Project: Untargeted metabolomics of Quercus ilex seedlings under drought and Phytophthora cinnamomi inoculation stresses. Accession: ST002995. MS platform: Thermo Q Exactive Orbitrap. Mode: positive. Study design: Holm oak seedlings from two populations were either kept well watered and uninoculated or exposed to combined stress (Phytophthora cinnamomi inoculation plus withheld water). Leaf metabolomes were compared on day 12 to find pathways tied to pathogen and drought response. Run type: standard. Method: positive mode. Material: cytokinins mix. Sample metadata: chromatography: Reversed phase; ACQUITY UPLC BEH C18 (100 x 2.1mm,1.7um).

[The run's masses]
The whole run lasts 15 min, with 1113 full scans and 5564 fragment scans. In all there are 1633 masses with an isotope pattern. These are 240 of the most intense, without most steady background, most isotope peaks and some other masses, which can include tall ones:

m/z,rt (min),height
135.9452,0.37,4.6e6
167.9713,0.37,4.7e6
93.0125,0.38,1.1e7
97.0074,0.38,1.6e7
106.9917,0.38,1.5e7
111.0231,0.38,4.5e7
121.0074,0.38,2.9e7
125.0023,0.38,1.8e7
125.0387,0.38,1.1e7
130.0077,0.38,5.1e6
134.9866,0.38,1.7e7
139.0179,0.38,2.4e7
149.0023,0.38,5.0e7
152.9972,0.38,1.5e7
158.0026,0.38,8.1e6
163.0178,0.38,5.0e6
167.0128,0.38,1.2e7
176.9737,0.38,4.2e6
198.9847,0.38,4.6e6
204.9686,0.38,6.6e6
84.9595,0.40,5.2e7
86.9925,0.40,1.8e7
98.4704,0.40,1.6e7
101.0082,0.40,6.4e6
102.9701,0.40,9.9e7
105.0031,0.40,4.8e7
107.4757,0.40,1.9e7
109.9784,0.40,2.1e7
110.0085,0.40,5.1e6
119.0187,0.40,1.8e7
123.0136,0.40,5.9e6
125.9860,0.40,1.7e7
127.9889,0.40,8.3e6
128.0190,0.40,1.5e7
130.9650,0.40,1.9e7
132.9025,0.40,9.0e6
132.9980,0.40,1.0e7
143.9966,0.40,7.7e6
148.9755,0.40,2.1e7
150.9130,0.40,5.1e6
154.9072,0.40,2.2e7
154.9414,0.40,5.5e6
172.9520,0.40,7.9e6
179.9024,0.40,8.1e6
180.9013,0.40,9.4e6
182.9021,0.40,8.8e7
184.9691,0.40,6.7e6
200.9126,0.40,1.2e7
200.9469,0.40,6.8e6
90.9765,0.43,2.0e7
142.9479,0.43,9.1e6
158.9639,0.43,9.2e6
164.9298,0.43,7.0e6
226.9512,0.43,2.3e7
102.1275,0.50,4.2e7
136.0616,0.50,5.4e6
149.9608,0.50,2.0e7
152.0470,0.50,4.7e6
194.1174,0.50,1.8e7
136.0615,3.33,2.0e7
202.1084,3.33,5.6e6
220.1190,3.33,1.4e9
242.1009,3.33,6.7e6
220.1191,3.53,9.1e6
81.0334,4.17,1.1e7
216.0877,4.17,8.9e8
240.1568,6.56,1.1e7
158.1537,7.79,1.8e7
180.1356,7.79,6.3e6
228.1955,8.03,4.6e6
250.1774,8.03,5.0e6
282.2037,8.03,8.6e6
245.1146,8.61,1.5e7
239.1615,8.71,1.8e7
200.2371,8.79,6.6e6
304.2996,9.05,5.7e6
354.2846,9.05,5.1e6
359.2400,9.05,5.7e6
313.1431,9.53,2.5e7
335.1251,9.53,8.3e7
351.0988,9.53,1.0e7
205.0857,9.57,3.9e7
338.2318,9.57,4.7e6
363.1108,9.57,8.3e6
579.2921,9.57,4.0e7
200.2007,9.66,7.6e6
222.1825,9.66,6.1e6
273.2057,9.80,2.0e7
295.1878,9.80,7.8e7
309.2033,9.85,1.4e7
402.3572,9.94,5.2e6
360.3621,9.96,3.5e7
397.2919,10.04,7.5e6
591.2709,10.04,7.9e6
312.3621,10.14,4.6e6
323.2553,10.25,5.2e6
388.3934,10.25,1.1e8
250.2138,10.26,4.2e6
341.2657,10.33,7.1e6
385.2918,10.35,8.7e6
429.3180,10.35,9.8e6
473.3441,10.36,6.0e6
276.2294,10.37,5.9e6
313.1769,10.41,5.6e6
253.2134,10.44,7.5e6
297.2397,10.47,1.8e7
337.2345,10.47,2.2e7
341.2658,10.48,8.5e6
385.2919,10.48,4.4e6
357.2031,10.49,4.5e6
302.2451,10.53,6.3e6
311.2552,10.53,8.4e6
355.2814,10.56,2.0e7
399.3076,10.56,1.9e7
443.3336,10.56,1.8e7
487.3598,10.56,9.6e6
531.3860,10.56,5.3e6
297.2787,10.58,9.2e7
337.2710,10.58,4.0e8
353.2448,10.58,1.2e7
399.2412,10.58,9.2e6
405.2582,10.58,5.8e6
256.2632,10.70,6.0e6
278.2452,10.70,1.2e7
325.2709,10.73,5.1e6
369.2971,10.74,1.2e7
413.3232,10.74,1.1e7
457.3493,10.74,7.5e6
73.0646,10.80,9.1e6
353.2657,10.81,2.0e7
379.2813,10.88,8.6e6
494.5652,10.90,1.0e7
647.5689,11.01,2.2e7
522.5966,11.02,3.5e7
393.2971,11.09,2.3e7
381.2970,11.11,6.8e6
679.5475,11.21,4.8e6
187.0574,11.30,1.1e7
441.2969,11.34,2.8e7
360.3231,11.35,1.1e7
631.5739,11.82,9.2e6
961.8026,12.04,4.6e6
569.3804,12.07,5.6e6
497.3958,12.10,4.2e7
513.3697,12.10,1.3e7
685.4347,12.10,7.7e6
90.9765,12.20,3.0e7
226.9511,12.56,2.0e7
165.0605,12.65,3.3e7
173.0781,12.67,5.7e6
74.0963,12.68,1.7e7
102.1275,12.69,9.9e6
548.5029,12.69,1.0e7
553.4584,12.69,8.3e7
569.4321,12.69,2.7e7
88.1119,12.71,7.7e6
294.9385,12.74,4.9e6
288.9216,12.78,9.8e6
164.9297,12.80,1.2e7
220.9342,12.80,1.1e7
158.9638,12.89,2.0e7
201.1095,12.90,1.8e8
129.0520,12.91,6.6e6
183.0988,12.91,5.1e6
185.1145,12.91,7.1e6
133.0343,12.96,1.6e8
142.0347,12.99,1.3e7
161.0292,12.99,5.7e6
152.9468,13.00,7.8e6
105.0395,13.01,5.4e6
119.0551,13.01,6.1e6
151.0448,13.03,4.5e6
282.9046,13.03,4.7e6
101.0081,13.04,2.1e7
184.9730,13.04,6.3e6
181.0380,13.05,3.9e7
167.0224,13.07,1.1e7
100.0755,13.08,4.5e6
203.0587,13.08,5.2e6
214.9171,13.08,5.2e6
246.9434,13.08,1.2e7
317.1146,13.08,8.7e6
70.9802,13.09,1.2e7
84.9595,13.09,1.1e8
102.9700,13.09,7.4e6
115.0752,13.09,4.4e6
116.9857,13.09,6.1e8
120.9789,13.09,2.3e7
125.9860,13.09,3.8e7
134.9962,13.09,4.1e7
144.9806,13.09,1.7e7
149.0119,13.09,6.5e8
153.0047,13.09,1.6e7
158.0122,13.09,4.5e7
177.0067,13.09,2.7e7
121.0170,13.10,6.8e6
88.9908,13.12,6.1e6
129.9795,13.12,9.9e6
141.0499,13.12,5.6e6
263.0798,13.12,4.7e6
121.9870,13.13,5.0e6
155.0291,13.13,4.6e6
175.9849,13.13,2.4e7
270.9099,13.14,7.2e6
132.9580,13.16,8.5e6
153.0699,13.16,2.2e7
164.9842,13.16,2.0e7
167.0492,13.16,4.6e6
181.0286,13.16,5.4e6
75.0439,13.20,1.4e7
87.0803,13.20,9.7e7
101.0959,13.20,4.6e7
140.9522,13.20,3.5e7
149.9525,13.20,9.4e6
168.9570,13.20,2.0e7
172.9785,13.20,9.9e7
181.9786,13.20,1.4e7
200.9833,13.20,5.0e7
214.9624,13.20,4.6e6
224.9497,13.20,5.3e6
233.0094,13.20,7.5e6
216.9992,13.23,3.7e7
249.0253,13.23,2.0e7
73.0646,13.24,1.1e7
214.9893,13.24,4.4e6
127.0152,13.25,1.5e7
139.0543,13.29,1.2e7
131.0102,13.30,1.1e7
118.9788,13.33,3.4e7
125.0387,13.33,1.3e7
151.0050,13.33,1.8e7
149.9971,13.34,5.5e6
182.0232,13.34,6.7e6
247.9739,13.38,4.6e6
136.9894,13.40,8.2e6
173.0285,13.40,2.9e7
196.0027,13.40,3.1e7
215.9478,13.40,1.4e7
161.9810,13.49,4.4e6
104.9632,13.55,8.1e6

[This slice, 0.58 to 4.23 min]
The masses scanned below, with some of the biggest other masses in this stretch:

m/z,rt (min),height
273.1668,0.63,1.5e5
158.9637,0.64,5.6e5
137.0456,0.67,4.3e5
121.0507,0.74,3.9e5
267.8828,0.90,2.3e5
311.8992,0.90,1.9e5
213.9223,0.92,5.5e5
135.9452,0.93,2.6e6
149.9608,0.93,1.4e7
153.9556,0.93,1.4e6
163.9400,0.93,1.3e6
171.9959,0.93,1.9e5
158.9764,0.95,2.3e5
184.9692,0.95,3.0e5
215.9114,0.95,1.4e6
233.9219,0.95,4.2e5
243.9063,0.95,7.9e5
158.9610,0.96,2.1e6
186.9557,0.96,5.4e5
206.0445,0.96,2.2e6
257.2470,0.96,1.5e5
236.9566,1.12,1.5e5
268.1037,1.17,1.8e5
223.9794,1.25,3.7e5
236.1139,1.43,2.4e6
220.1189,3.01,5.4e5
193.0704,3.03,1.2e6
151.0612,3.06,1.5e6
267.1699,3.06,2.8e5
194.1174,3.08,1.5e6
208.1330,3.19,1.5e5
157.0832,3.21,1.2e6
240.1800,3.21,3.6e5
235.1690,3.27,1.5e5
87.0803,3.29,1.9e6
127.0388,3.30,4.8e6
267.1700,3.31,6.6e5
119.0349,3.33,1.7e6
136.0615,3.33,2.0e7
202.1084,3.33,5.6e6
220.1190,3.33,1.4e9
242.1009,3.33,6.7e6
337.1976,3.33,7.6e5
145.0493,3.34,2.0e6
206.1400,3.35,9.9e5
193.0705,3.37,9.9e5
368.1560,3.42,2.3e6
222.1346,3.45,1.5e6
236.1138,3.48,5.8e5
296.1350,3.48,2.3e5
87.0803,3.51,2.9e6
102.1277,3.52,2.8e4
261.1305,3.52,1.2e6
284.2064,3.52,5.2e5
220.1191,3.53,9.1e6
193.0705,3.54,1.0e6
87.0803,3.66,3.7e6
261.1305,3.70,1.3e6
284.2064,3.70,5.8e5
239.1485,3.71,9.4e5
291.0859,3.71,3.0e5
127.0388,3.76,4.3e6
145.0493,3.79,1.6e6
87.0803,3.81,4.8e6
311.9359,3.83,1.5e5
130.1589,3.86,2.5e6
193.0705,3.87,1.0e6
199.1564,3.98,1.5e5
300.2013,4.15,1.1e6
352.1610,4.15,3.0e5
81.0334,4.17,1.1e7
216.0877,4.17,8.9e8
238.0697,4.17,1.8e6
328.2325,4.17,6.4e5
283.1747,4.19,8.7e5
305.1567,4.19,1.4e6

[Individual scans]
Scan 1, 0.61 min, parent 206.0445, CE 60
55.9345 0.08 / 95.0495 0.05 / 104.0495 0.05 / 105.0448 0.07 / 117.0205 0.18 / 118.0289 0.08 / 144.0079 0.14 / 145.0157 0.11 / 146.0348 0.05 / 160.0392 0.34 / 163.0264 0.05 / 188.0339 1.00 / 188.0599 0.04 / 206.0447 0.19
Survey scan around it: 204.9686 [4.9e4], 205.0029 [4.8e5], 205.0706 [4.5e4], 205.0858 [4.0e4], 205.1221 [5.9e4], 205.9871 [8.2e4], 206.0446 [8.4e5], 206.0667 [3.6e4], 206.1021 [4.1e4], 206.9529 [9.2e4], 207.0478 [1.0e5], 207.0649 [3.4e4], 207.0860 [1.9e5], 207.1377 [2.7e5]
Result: C10H8NO4+; most likely C10H7NO4 as [M+H]+. No structure assigned.
Fragment ions: 206.0447 = C10H8NO4+ precursor; 188.0339 = C10H6NO3+ loss of H2O; 160.0392 = C9H6NO2+ loss of CH2O2; 118.0289 = C7H4NO+ loss of C3H4O3; 104.0495 = C7H6N+

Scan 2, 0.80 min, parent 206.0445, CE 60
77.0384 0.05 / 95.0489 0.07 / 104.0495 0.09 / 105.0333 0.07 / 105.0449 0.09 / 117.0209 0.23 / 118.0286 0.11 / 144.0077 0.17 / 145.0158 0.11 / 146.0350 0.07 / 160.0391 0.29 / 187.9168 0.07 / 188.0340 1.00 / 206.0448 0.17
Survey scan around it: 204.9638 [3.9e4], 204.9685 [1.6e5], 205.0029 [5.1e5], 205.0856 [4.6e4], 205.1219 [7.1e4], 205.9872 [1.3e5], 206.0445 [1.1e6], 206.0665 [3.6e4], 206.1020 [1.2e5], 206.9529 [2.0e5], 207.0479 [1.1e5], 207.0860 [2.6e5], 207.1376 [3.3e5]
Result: C10H8NO4+; most likely C10H7NO4 as [M+H]+. No structure assigned.
Fragment ions: 206.0448 = C10H8NO4+ precursor; 188.0340 = C10H6NO3+ loss of H2O; 160.0391 = C9H6NO2+ loss of CH2O2; 118.0286 = C7H4NO+ loss of C3H4O3; 105.0333 = C7H5O+; 104.0495 = C7H6N+; 77.0384 = C6H5+

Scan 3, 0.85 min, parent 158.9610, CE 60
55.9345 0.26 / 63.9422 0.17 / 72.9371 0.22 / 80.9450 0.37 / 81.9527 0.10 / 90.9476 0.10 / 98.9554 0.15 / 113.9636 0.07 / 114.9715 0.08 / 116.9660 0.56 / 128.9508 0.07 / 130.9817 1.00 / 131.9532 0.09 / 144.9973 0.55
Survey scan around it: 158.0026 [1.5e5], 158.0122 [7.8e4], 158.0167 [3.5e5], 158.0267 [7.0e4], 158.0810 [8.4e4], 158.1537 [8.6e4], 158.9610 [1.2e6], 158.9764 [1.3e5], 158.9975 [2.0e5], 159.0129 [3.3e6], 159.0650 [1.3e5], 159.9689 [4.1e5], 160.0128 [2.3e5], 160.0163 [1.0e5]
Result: Reads as inorganic or metal-containing ion. The spectrum may be mixed.

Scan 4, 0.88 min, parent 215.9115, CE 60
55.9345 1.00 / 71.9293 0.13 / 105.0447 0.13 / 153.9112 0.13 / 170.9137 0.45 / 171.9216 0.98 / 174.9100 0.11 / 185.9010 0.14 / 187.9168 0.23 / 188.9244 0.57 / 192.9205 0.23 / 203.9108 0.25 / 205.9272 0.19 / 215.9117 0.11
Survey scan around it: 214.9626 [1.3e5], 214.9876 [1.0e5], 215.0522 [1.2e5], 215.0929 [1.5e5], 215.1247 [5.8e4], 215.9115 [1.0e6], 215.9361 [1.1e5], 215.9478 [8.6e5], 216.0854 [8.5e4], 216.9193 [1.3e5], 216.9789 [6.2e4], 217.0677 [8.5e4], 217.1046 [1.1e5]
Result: Reads as inorganic or metal-containing ion. The spectrum may be mixed.

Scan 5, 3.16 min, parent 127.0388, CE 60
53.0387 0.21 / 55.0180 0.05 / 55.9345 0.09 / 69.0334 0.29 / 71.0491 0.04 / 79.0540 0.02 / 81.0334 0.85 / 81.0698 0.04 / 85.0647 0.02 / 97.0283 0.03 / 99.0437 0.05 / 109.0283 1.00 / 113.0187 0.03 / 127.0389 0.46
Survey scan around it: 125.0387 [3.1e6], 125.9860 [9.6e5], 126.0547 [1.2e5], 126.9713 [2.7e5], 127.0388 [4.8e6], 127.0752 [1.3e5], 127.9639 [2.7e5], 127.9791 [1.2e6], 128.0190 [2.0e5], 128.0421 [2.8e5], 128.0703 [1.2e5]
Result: Ion formula C6H7O3+; adduct and structure open.
Fragment ions: 127.0389 = C6H7O3+ precursor; 109.0283 = C6H5O2+ loss of H2O; 99.0437 = C5H7O2+ loss of CO; 81.0334 = C5H5O+ loss of CH2O2; 69.0334 = C4H5O+ loss of C2H2O2; 55.0180 = C3H3O+ loss of C3H4O2; 53.0387 = C4H5+ loss of C2H2O3

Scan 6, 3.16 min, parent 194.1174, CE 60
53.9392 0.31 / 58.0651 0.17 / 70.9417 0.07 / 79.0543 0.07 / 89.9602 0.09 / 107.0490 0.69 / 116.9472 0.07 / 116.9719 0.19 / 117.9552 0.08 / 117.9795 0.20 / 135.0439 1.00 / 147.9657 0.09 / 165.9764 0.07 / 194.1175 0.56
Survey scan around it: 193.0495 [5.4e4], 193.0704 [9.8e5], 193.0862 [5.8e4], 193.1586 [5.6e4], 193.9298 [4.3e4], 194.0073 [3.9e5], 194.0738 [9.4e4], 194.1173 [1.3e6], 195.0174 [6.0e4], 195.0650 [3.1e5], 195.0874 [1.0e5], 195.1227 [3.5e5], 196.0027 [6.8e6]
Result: Ion formula C11H16NO2+; adduct and structure open.
Fragment ions: 194.1175 = C11H16NO2+ precursor; 135.0439 = C8H7O2+ loss of C3H9N; 107.0490 = C7H7O+ loss of C4H9NO; 79.0543 = C6H7+; 58.0651 = C3H8N+
Structure candidates for C11H16NO2 [M]+, most likely first: (4-carboxyphenyl)methyl-trimethylazanium, C[N+](C)(C)Cc1ccc(C(=O)O)cc1 (20%); not listed (80%)

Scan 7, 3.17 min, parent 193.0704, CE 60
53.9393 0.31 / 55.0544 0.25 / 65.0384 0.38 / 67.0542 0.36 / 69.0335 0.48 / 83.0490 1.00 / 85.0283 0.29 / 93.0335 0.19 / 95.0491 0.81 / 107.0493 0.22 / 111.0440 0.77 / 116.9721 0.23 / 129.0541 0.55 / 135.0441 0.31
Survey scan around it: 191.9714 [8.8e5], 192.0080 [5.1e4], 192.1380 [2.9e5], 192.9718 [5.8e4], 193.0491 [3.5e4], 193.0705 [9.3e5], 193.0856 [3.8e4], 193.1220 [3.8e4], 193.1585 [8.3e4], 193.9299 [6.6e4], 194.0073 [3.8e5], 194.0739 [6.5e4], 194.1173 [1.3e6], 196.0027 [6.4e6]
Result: [M+H]+ of C7H12O6. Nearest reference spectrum Quinic acid, O=C(O)C1(O)CC(O)C(O)C(O)C1; the fit is partial, so an isomer is as likely.
Fragment ions: 129.0541 = C6H9O3+ loss of CH2O2 + H2O; 111.0440 = C6H7O2+; 95.0491 = C6H7O+; 93.0335 = C6H5O+; 85.0283 = C4H5O2+; 83.0490 = C5H7O+; 69.0335 = C4H5O+; 67.0542 = C5H7+; 65.0384 = C5H5+; 55.0544 = C4H7+

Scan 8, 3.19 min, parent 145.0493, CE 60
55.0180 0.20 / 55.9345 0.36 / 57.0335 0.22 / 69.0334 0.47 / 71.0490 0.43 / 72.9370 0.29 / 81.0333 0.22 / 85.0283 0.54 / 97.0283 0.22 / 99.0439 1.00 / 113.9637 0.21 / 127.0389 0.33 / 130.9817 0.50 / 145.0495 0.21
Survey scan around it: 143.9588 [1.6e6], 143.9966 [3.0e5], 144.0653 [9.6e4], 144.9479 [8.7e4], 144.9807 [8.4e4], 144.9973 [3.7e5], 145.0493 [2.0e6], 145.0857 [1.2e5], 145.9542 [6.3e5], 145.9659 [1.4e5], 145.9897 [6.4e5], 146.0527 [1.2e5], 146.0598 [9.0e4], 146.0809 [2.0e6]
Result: Ion formula C6H9O4+; adduct and structure open.
Fragment ions: 145.0495 = C6H9O4+ precursor; 127.0389 = C6H7O3+ loss of H2O; 99.0439 = C5H7O2+ loss of CH2O2; 97.0283 = C5H5O2+ loss of CH4O2; 85.0283 = C4H5O2+ loss of C2H4O2; 81.0333 = C5H5O+ loss of CH2O2 + H2O; 71.0490 = C4H7O+ loss of C2H2O3; 69.0334 = C4H5O+ loss of C2H4O3; 57.0335 = C3H5O+ loss of C3H4O3; 55.0180 = C3H3O+ loss of C3H6O3

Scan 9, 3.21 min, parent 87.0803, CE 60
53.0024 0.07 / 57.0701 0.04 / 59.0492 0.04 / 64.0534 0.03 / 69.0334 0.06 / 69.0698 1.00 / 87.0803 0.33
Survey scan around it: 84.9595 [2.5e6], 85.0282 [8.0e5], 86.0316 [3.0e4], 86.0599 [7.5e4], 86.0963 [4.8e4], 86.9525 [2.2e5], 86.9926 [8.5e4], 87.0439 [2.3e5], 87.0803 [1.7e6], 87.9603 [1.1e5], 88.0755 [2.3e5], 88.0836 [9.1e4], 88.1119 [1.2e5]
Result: C5H11O+; most likely C5H10O as [M+H]+. No structure assigned.
Fragment ions: 87.0803 = C5H11O+ precursor; 69.0698 = C5H9+ loss of H2O; 59.0492 = C3H7O+ loss of C2H4
Structure candidates for C5H10O [M+H]+, most likely first: Cyclopentanol, OC1CCCC1 (25%); 2-Methyltetrahydrofuran, CC1CCCO1 (5%); Isoprenol, C=C(C)CCO (4%); Tetrahydropyran, C1CCOCC1 (3%); not listed (63%)

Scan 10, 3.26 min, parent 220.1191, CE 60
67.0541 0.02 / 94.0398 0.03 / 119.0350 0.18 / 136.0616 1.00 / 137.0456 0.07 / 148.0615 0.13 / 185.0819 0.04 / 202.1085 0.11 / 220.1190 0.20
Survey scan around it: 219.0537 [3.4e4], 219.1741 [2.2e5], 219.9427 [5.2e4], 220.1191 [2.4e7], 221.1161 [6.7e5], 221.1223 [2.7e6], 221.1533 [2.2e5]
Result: Putatively Zeatin (C10H13N5O, [M+H]+): CC(=CCNc1ncnc2[nH]cnc12)CO.
Fragment ions: 220.1190 = C10H14N5O+ precursor; 202.1085 = C10H12N5+ loss of H2O; 185.0819 = C10H9N4+ loss of H2O + NH3; 148.0615 = C6H6N5+ from *CNc1ncnc2[nH]cnc12; 136.0616 = C5H6N5+ protonated adenine; 119.0350 = C5H3N4+ from *c1ncnc2[nH]cnc12

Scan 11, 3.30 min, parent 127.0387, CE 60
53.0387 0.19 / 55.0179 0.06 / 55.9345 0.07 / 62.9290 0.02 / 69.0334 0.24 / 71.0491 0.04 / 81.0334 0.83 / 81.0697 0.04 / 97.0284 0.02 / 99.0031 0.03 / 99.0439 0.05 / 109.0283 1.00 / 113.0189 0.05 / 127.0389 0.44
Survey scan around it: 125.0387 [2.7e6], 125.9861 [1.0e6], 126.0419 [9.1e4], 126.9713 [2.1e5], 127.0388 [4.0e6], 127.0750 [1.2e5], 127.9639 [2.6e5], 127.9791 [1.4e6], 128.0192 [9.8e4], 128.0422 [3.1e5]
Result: Ion formula C6H7O3+; adduct and structure open.
Fragment ions: 127.0389 = C6H7O3+ precursor; 109.0283 = C6H5O2+ loss of H2O; 99.0439 = C5H7O2+ loss of CO; 81.0334 = C5H5O+ loss of CH2O2; 69.0334 = C4H5O+ loss of C2H2O2; 55.0179 = C3H3O+ loss of C3H4O2; 53.0387 = C4H5+ loss of C2H2O3

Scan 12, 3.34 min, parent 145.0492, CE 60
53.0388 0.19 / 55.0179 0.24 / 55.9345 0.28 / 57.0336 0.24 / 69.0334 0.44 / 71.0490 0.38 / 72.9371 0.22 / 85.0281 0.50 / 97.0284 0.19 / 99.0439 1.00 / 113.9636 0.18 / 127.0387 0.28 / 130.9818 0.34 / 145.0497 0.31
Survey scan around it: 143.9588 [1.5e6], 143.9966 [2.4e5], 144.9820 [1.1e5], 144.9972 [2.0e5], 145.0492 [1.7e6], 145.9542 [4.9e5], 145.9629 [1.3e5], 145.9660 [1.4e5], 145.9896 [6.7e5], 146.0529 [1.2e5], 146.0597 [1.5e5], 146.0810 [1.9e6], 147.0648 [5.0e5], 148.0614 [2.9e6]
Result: Ion formula C6H9O4+; adduct and structure open.
Fragment ions: 145.0497 = C6H9O4+ precursor; 127.0387 = C6H7O3+ loss of H2O; 99.0439 = C5H7O2+ loss of CH2O2; 97.0284 = C5H5O2+ loss of CH4O2; 85.0281 = C4H5O2+ loss of C2H4O2; 71.0490 = C4H7O+ loss of C2H2O3; 69.0334 = C4H5O+ loss of C2H4O3; 57.0336 = C3H5O+ loss of C3H4O3; 55.0179 = C3H3O+ loss of C3H6O3; 53.0388 = C4H5+ loss of C2H4O4

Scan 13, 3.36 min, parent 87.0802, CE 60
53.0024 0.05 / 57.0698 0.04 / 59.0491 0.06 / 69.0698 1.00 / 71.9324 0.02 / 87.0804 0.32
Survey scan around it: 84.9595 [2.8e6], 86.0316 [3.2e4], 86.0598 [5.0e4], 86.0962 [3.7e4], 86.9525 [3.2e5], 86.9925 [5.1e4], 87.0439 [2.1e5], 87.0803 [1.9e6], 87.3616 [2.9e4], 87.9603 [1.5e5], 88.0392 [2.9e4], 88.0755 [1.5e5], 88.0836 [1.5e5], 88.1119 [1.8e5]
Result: C5H11O+; most likely C5H10O as [M+H]+. No structure assigned.
Fragment ions: 87.0804 = C5H11O+ precursor; 69.0698 = C5H9+ loss of H2O; 59.0491 = C3H7O+ loss of C2H4
Structure candidates for C5H10O [M+H]+, most likely first: Cyclopentanol, OC1CCCC1 (25%); 2-Methyltetrahydrofuran, CC1CCCO1 (5%); Isoprenol, C=C(C)CCO (4%); Tetrahydropyran, C1CCOCC1 (3%); not listed (63%)

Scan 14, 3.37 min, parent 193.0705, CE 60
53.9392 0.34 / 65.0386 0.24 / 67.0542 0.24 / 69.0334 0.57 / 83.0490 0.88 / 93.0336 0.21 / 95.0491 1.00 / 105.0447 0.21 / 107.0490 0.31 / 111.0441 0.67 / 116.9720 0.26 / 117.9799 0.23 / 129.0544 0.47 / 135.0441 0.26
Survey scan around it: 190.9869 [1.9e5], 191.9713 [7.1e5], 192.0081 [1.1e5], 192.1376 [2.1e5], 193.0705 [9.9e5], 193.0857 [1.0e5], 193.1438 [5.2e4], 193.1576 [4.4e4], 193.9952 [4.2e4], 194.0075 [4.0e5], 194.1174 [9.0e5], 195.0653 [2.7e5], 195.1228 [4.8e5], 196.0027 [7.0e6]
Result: C7H12O6, [M+H]+: Quinic acid or an isomer (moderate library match). O=C(O)C1(O)CC(O)C(O)C(O)C1.
Fragment ions: 129.0544 = C6H9O3+ loss of CH2O2 + H2O; 111.0441 = C6H7O2+; 95.0491 = C6H7O+; 93.0336 = C6H5O+; 83.0490 = C5H7O+; 69.0334 = C4H5O+; 67.0542 = C5H7+; 65.0386 = C5H5+

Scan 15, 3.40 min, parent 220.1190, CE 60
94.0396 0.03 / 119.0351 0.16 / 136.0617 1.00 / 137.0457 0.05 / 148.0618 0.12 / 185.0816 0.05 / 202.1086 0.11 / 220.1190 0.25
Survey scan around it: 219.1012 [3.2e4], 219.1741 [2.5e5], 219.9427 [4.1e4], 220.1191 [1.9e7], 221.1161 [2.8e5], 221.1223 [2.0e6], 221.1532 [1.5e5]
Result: Level 2: Zeatin | C10H13N5O | [M+H]+ | CC(=CCNc1ncnc2[nH]cnc12)CO.
Fragment ions: 220.1190 = C10H14N5O+ precursor; 202.1086 = C10H12N5+ loss of H2O; 185.0816 = C10H9N4+ loss of H2O + NH3; 148.0618 = C6H6N5+ from *CNc1ncnc2[nH]cnc12; 136.0617 = C5H6N5+ protonated adenine; 119.0351 = C5H3N4+ from *c1ncnc2[nH]cnc12

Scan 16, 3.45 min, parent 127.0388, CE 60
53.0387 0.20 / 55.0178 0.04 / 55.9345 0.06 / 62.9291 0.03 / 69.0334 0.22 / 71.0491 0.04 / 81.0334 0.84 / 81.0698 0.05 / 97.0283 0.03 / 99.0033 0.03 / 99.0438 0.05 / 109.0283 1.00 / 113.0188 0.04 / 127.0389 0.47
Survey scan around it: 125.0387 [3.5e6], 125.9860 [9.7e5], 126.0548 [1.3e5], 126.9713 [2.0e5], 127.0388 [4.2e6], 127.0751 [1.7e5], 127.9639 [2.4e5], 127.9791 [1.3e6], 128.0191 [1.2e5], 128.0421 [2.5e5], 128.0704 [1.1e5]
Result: Ion formula C6H7O3+; adduct and structure open. Class: Organooxygen compounds.
Fragment ions: 127.0389 = C6H7O3+ precursor; 109.0283 = C6H5O2+ loss of H2O; 99.0438 = C5H7O2+ loss of CO; 81.0334 = C5H5O+ loss of CH2O2; 69.0334 = C4H5O+ loss of C2H2O2; 55.0178 = C3H3O+ loss of C3H4O2; 53.0387 = C4H5+ loss of C2H2O3

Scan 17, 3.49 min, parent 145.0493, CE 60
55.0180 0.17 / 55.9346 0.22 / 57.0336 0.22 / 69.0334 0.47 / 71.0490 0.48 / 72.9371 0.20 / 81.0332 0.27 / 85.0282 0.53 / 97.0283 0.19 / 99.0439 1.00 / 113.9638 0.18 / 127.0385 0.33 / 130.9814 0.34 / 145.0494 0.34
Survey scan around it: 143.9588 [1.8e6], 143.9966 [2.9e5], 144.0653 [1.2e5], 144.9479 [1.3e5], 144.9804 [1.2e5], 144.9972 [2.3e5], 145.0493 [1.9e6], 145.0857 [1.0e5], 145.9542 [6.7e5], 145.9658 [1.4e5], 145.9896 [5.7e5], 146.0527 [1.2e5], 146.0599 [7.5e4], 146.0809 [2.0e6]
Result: Ion formula C6H9O4+; adduct and structure open.
Fragment ions: 145.0494 = C6H9O4+ precursor; 127.0385 = C6H7O3+ loss of H2O; 99.0439 = C5H7O2+ loss of CH2O2; 97.0283 = C5H5O2+ loss of CH4O2; 85.0282 = C4H5O2+ loss of C2H4O2; 81.0332 = C5H5O+ loss of CH2O2 + H2O; 71.0490 = C4H7O+ loss of C2H2O3; 69.0334 = C4H5O+ loss of C2H4O3; 57.0336 = C3H5O+ loss of C3H4O3; 55.0180 = C3H3O+ loss of C3H6O3

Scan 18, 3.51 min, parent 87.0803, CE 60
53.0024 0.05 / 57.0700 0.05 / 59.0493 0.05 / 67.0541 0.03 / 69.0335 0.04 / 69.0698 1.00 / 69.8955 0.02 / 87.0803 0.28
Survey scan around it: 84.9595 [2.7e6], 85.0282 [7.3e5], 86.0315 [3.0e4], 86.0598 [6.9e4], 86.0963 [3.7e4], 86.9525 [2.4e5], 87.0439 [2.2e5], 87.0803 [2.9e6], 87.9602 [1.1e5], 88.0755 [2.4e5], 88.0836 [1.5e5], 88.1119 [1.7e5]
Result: C5H11O+; most likely C5H10O as [M+H]+. No structure assigned.
Fragment ions: 87.0803 = C5H11O+ precursor; 69.0698 = C5H9+ loss of H2O; 59.0493 = C3H7O+ loss of C2H4; 57.0700 = C4H9+ loss of CH2O
Structure candidates for C5H10O [M+H]+, most likely first: Cyclopentanol, OC1CCCC1 (25%); 2-Methyltetrahydrofuran, CC1CCCO1 (5%); Isoprenol, C=C(C)CCO (4%); Tetrahydropyran, C1CCOCC1 (3%); not listed (63%)

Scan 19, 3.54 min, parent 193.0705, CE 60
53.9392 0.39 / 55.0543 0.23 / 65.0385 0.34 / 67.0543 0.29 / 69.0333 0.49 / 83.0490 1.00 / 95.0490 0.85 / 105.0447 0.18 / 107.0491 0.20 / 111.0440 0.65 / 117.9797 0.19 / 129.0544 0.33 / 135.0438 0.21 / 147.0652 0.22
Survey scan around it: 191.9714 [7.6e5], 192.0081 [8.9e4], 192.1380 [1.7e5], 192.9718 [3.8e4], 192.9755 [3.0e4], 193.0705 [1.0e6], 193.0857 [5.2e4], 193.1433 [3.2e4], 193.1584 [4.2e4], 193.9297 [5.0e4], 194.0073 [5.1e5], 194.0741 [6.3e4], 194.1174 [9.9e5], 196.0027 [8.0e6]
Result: Tentative: Quinic acid (C7H12O6, [M+H]+), O=C(O)C1(O)CC(O)C(O)C(O)C1, or a close isomer.
Fragment ions: 129.0544 = C6H9O3+ loss of CH2O2 + H2O; 111.0440 = C6H7O2+; 95.0490 = C6H7O+; 83.0490 = C5H7O+; 69.0333 = C4H5O+; 67.0543 = C5H7+; 65.0385 = C5H5+; 55.0543 = C4H7+

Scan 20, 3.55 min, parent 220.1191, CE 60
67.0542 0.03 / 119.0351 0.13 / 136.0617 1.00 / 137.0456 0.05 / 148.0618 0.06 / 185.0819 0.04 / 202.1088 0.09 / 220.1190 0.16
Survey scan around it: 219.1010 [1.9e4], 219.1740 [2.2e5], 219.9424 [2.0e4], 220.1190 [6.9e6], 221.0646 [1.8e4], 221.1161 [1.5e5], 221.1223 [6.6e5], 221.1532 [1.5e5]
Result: Zeatin, C10H13N5O, [M+H]+, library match (level 2). SMILES CC(=CCNc1ncnc2[nH]cnc12)CO Alternative with the same formula: Nc1ncnc2c1ncn2C1CCC(O)C1.
Fragment ions: 220.1190 = C10H14N5O+ precursor; 202.1088 = C10H12N5+ loss of H2O; 185.0819 = C10H9N4+ loss of H2O + NH3; 148.0618 = C6H6N5+ loss of C4H8O; 137.0456 = C5H5N4O+ loss of C5H9N; 136.0617 = C5H6N5+ loss of C5H8O; 119.0351 = C5H3N4+; 67.0542 = C5H7+

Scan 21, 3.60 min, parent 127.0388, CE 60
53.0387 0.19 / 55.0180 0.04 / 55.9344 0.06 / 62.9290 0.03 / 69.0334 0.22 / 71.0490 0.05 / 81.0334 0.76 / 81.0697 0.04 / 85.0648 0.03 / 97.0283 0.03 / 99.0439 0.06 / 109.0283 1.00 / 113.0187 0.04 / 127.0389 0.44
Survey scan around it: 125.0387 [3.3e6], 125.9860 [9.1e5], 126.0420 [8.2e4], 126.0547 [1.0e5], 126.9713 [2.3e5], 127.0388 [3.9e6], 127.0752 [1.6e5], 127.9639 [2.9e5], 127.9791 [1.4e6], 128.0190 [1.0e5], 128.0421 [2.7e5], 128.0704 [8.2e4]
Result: Ion formula C6H7O3+; adduct and structure open.
Fragment ions: 127.0389 = C6H7O3+ precursor; 109.0283 = C6H5O2+ loss of H2O; 99.0439 = C5H7O2+ loss of CO; 81.0334 = C5H5O+ loss of CH2O2; 71.0490 = C4H7O+ loss of C2O2; 69.0334 = C4H5O+ loss of C2H2O2; 53.0387 = C4H5+ loss of C2H2O3

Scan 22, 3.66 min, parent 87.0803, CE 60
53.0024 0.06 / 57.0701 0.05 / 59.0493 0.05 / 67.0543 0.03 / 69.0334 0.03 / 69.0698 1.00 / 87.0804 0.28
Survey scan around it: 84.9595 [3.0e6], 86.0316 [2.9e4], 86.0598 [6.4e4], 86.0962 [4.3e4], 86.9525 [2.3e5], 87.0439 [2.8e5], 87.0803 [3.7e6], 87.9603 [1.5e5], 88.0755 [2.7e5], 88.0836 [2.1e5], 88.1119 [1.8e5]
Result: C5H11O+; most likely C5H10O as [M+H]+. No structure assigned.
Fragment ions: 87.0804 = C5H11O+ precursor; 69.0698 = C5H9+ loss of H2O; 59.0493 = C3H7O+ loss of C2H4; 57.0701 = C4H9+ loss of CH2O
Structure candidates for C5H10O [M+H]+, most likely first: Cyclopentanol, OC1CCCC1 (25%); 2-Methyltetrahydrofuran, CC1CCCO1 (5%); Isoprenol, C=C(C)CCO (4%); Tetrahydropyran, C1CCOCC1 (3%); not listed (63%)

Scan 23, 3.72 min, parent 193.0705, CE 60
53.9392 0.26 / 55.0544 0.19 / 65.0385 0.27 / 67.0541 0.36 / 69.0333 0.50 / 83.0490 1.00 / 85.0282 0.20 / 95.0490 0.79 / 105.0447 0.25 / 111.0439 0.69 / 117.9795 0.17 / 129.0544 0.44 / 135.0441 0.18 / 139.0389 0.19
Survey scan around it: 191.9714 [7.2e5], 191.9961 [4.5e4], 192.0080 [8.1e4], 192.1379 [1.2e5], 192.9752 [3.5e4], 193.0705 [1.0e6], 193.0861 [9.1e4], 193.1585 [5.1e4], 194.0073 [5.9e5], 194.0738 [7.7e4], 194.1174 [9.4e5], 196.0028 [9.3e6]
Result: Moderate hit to Quinic acid, O=C(O)C1(O)CC(O)C(O)C(O)C1; C7H12O6 as [M+H]+. The formula is firmer than the structure.
Fragment ions: 139.0389 = C7H7O3+ loss of 3 H2O; 129.0544 = C6H9O3+ loss of CH2O2 + H2O; 111.0439 = C6H7O2+; 95.0490 = C6H7O+; 85.0282 = C4H5O2+; 83.0490 = C5H7O+; 69.0333 = C4H5O+; 67.0541 = C5H7+; 65.0385 = C5H5+; 55.0544 = C4H7+

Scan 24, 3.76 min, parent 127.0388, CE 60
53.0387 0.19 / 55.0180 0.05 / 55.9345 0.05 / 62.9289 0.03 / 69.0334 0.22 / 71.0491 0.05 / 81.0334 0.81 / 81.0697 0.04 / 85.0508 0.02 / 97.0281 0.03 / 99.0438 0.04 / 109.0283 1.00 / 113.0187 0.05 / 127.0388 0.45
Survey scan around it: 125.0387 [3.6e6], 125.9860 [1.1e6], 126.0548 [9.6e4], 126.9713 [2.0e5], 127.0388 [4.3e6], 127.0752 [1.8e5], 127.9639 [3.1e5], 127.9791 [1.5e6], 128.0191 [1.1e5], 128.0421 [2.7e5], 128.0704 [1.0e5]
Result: Ion formula C6H7O3+; adduct and structure open.
Fragment ions: 127.0388 = C6H7O3+ precursor; 109.0283 = C6H5O2+ loss of H2O; 99.0438 = C5H7O2+ loss of CO; 81.0334 = C5H5O+ loss of CH2O2; 71.0491 = C4H7O+ loss of C2O2; 69.0334 = C4H5O+ loss of C2H2O2; 55.0180 = C3H3O+ loss of C3H4O2; 53.0387 = C4H5+ loss of C2H2O3

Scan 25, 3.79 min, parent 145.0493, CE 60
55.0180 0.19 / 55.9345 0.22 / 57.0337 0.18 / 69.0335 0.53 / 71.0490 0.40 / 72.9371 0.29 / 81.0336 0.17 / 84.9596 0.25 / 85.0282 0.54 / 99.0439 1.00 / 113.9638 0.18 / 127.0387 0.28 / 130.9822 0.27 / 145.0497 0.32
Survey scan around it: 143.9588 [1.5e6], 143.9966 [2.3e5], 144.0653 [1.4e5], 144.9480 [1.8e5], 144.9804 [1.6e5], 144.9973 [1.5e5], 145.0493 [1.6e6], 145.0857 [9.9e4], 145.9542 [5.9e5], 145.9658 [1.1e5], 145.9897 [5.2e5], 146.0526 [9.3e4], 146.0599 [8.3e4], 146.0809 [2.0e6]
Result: Ion formula C6H9O4+; adduct and structure open.
Fragment ions: 145.0497 = C6H9O4+ precursor; 127.0387 = C6H7O3+ loss of H2O; 99.0439 = C5H7O2+ loss of CH2O2; 85.0282 = C4H5O2+ loss of C2H4O2; 81.0336 = C5H5O+ loss of CH2O2 + H2O; 71.0490 = C4H7O+ loss of C2H2O3; 69.0335 = C4H5O+ loss of C2H4O3; 57.0337 = C3H5O+ loss of C3H4O3; 55.0180 = C3H3O+ loss of C3H6O3

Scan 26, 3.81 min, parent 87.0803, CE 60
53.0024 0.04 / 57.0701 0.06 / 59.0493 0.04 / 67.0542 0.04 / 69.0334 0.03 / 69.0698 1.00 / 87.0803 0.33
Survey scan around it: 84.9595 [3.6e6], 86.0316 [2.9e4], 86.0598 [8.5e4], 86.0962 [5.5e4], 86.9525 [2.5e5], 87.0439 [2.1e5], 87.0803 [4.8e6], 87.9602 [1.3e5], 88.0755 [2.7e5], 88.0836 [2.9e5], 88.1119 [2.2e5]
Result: C5H11O+; most likely C5H10O as [M+H]+. No structure assigned.
Fragment ions: 87.0803 = C5H11O+ precursor; 69.0698 = C5H9+ loss of H2O; 57.0701 = C4H9+ loss of CH2O
Structure candidates for C5H10O [M+H]+, most likely first: Cyclopentanol, OC1CCCC1 (25%); 2-Methyltetrahydrofuran, CC1CCCO1 (5%); Isoprenol, C=C(C)CCO (4%); Tetrahydropyran, C1CCOCC1 (3%); not listed (63%)

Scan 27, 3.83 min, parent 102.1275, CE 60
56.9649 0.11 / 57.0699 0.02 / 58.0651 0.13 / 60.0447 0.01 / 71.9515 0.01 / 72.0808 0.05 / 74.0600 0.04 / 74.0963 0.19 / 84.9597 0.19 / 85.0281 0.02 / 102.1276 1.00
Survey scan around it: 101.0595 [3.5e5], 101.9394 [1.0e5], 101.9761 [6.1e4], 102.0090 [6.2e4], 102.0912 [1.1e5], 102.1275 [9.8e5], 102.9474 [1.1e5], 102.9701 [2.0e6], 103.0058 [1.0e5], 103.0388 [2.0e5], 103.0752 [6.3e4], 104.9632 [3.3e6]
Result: C6H16N+; most likely C6H15N as [M+H]+. No structure assigned. Class: Organonitrogen compounds.
Fragment ions: 102.1276 = C6H16N+ precursor; 74.0963 = C4H12N+ loss of C2H4; 72.0808 = C4H10N+ loss of C2H6; 58.0651 = C3H8N+ loss of C3H8; 57.0699 = C4H9+ loss of C2H7N
Structure candidates for C6H15N [M+H]+, most likely first: Triethylamine, CCN(CC)CC (43%); not listed (57%)

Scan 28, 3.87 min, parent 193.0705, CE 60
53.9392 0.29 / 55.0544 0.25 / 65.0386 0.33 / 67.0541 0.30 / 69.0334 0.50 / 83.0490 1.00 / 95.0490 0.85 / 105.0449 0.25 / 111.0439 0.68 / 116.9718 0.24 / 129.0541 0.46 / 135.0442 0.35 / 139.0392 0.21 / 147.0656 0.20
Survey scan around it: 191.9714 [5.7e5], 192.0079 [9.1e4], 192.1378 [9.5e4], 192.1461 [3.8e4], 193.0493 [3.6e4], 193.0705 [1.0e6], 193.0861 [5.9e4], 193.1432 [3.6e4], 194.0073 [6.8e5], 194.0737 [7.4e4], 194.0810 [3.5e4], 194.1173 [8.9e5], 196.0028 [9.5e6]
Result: Formula C7H12O6, ion [M+H]+. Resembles Quinic acid (OC(=O)C1(O)CC(O)C(O)C(O)C1) but not peak for peak; possibly an isomer.
Fragment ions: 147.0656 = C6H11O4+ loss of CH2O2; 139.0392 = C7H7O3+ loss of 3 H2O; 129.0541 = C6H9O3+ loss of CH2O2 + H2O; 111.0439 = C6H7O2+; 95.0490 = C6H7O+; 83.0490 = C5H7O+; 69.0334 = C4H5O+; 67.0541 = C5H7+; 65.0386 = C5H5+; 55.0544 = C4H7+

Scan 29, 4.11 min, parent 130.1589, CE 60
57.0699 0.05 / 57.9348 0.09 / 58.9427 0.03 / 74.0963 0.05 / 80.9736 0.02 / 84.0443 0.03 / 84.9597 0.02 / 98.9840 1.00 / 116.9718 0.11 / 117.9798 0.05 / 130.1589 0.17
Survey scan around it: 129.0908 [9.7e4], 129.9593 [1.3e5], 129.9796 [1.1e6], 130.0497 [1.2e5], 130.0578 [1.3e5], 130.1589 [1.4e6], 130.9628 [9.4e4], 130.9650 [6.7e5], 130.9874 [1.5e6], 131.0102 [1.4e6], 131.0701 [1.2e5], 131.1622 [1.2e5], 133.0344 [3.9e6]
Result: Ion formula C8H20N+; adduct and structure open. Much of the strong signal is not assigned to this ion. The spectrum may be mixed.

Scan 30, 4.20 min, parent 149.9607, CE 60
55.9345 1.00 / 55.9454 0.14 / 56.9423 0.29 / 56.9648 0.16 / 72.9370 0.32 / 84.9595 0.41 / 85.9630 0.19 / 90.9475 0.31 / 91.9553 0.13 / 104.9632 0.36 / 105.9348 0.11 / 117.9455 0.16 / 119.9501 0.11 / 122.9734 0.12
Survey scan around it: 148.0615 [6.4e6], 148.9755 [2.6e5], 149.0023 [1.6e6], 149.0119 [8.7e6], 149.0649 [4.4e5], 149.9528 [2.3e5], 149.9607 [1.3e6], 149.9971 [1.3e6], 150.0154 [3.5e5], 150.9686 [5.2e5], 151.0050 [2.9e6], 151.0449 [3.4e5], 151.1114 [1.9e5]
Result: Reads as inorganic or metal-containing ion. The spectrum may be mixed.

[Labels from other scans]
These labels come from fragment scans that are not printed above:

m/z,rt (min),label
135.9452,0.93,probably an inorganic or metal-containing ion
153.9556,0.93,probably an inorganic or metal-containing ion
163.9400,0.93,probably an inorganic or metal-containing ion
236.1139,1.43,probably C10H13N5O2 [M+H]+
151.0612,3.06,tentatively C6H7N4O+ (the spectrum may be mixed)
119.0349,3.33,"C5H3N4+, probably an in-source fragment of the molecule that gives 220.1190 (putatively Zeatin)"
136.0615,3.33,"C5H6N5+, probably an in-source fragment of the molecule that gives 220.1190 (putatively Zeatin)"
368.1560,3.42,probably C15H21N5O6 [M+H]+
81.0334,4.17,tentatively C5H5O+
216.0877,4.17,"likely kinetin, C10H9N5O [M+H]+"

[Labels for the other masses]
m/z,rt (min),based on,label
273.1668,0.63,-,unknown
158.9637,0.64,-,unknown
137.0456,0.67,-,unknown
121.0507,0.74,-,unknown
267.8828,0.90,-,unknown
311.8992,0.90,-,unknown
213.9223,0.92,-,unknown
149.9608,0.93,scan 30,probably an inorganic or metal-containing ion
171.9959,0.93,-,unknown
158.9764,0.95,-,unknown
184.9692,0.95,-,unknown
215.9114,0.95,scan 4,probably an inorganic or metal-containing ion
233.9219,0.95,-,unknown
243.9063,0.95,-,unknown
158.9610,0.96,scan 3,probably an inorganic or metal-containing ion
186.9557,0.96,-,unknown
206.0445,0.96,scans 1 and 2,probably C10H7NO4 [M+H]+
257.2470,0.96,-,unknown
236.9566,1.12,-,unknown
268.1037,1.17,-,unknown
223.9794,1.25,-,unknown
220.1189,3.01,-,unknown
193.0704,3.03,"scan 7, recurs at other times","tentatively Quinic acid or an isomer, C7H12O6 [M+H]+ (perhaps background, or a peak's tail)"
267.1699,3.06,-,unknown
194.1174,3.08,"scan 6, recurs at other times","C11H16NO2+ (perhaps background, or a peak's tail)"
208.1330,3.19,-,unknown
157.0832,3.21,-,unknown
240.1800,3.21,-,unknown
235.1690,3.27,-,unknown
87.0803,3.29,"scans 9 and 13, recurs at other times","probably C5H10O [M+H]+ (perhaps background, or a peak's tail)"
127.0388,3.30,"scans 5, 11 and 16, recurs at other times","C6H7O3+ (perhaps background, or a peak's tail)"
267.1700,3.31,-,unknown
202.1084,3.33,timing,probably [M+H-H2O]+ of the molecule that gives 220.1190 (putatively Zeatin)
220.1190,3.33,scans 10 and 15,"putatively Zeatin, C10H13N5O [M+H]+"
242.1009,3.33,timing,probably [M+Na]+ of the molecule that gives 220.1190 (putatively Zeatin)
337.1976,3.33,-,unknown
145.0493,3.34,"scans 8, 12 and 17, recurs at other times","C6H9O4+ (perhaps background, or a peak's tail)"
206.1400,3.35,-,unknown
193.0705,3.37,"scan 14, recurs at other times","tentatively Quinic acid or an isomer, C7H12O6 [M+H]+ (perhaps background, or a peak's tail)"
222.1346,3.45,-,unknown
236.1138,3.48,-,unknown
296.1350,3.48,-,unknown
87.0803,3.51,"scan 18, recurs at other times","probably C5H10O [M+H]+ (perhaps background, or a peak's tail)"
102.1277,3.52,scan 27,probably C6H15N [M+H]+
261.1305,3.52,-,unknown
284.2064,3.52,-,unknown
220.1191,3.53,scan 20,"putatively Zeatin or an isomer, C10H13N5O [M+H]+"
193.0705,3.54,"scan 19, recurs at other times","tentatively Quinic acid or an isomer, C7H12O6 [M+H]+ (perhaps background, or a peak's tail)"
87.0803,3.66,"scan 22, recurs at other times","probably C5H10O [M+H]+ (perhaps background, or a peak's tail)"
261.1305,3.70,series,"likely a PEG-type polymer or detergent, one of a series with steps of C2H4O"
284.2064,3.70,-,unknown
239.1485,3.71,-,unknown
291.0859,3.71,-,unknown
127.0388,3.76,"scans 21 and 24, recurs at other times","C6H7O3+ (perhaps background, or a peak's tail)"
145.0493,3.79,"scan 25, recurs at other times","C6H9O4+ (perhaps background, or a peak's tail)"
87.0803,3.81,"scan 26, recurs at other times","probably C5H10O [M+H]+ (perhaps background, or a peak's tail)"
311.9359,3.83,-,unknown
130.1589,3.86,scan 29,probably C8H20N+ (the spectrum may be mixed)
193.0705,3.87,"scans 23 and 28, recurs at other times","tentatively Quinic acid or an isomer, C7H12O6 [M+H]+ (perhaps background, or a peak's tail)"
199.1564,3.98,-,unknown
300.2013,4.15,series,"likely a PEG-type polymer or detergent, one of a series with steps of C2H4O"
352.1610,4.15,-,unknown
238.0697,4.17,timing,probably [M+Na]+ of the molecule that gives 216.0877 (likely kinetin)
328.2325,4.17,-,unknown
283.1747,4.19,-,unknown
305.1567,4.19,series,"likely a PEG-type polymer or detergent, one of a series with steps of C2H4O"

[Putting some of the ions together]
- At 3.33 min, 5 masses probably come from one molecule, putatively Zeatin (C10H13N5O): 220.1190 [M+H]+, 242.1009 [M+Na]+, 202.1084 [M+H-H2O]+, 119.0349 fragment and 136.0615 fragment.
- At 4.17 min, 2 masses probably come from one molecule, likely kinetin (C10H9N5O): 216.0877 [M+H]+ and 238.0697 [M+Na]+.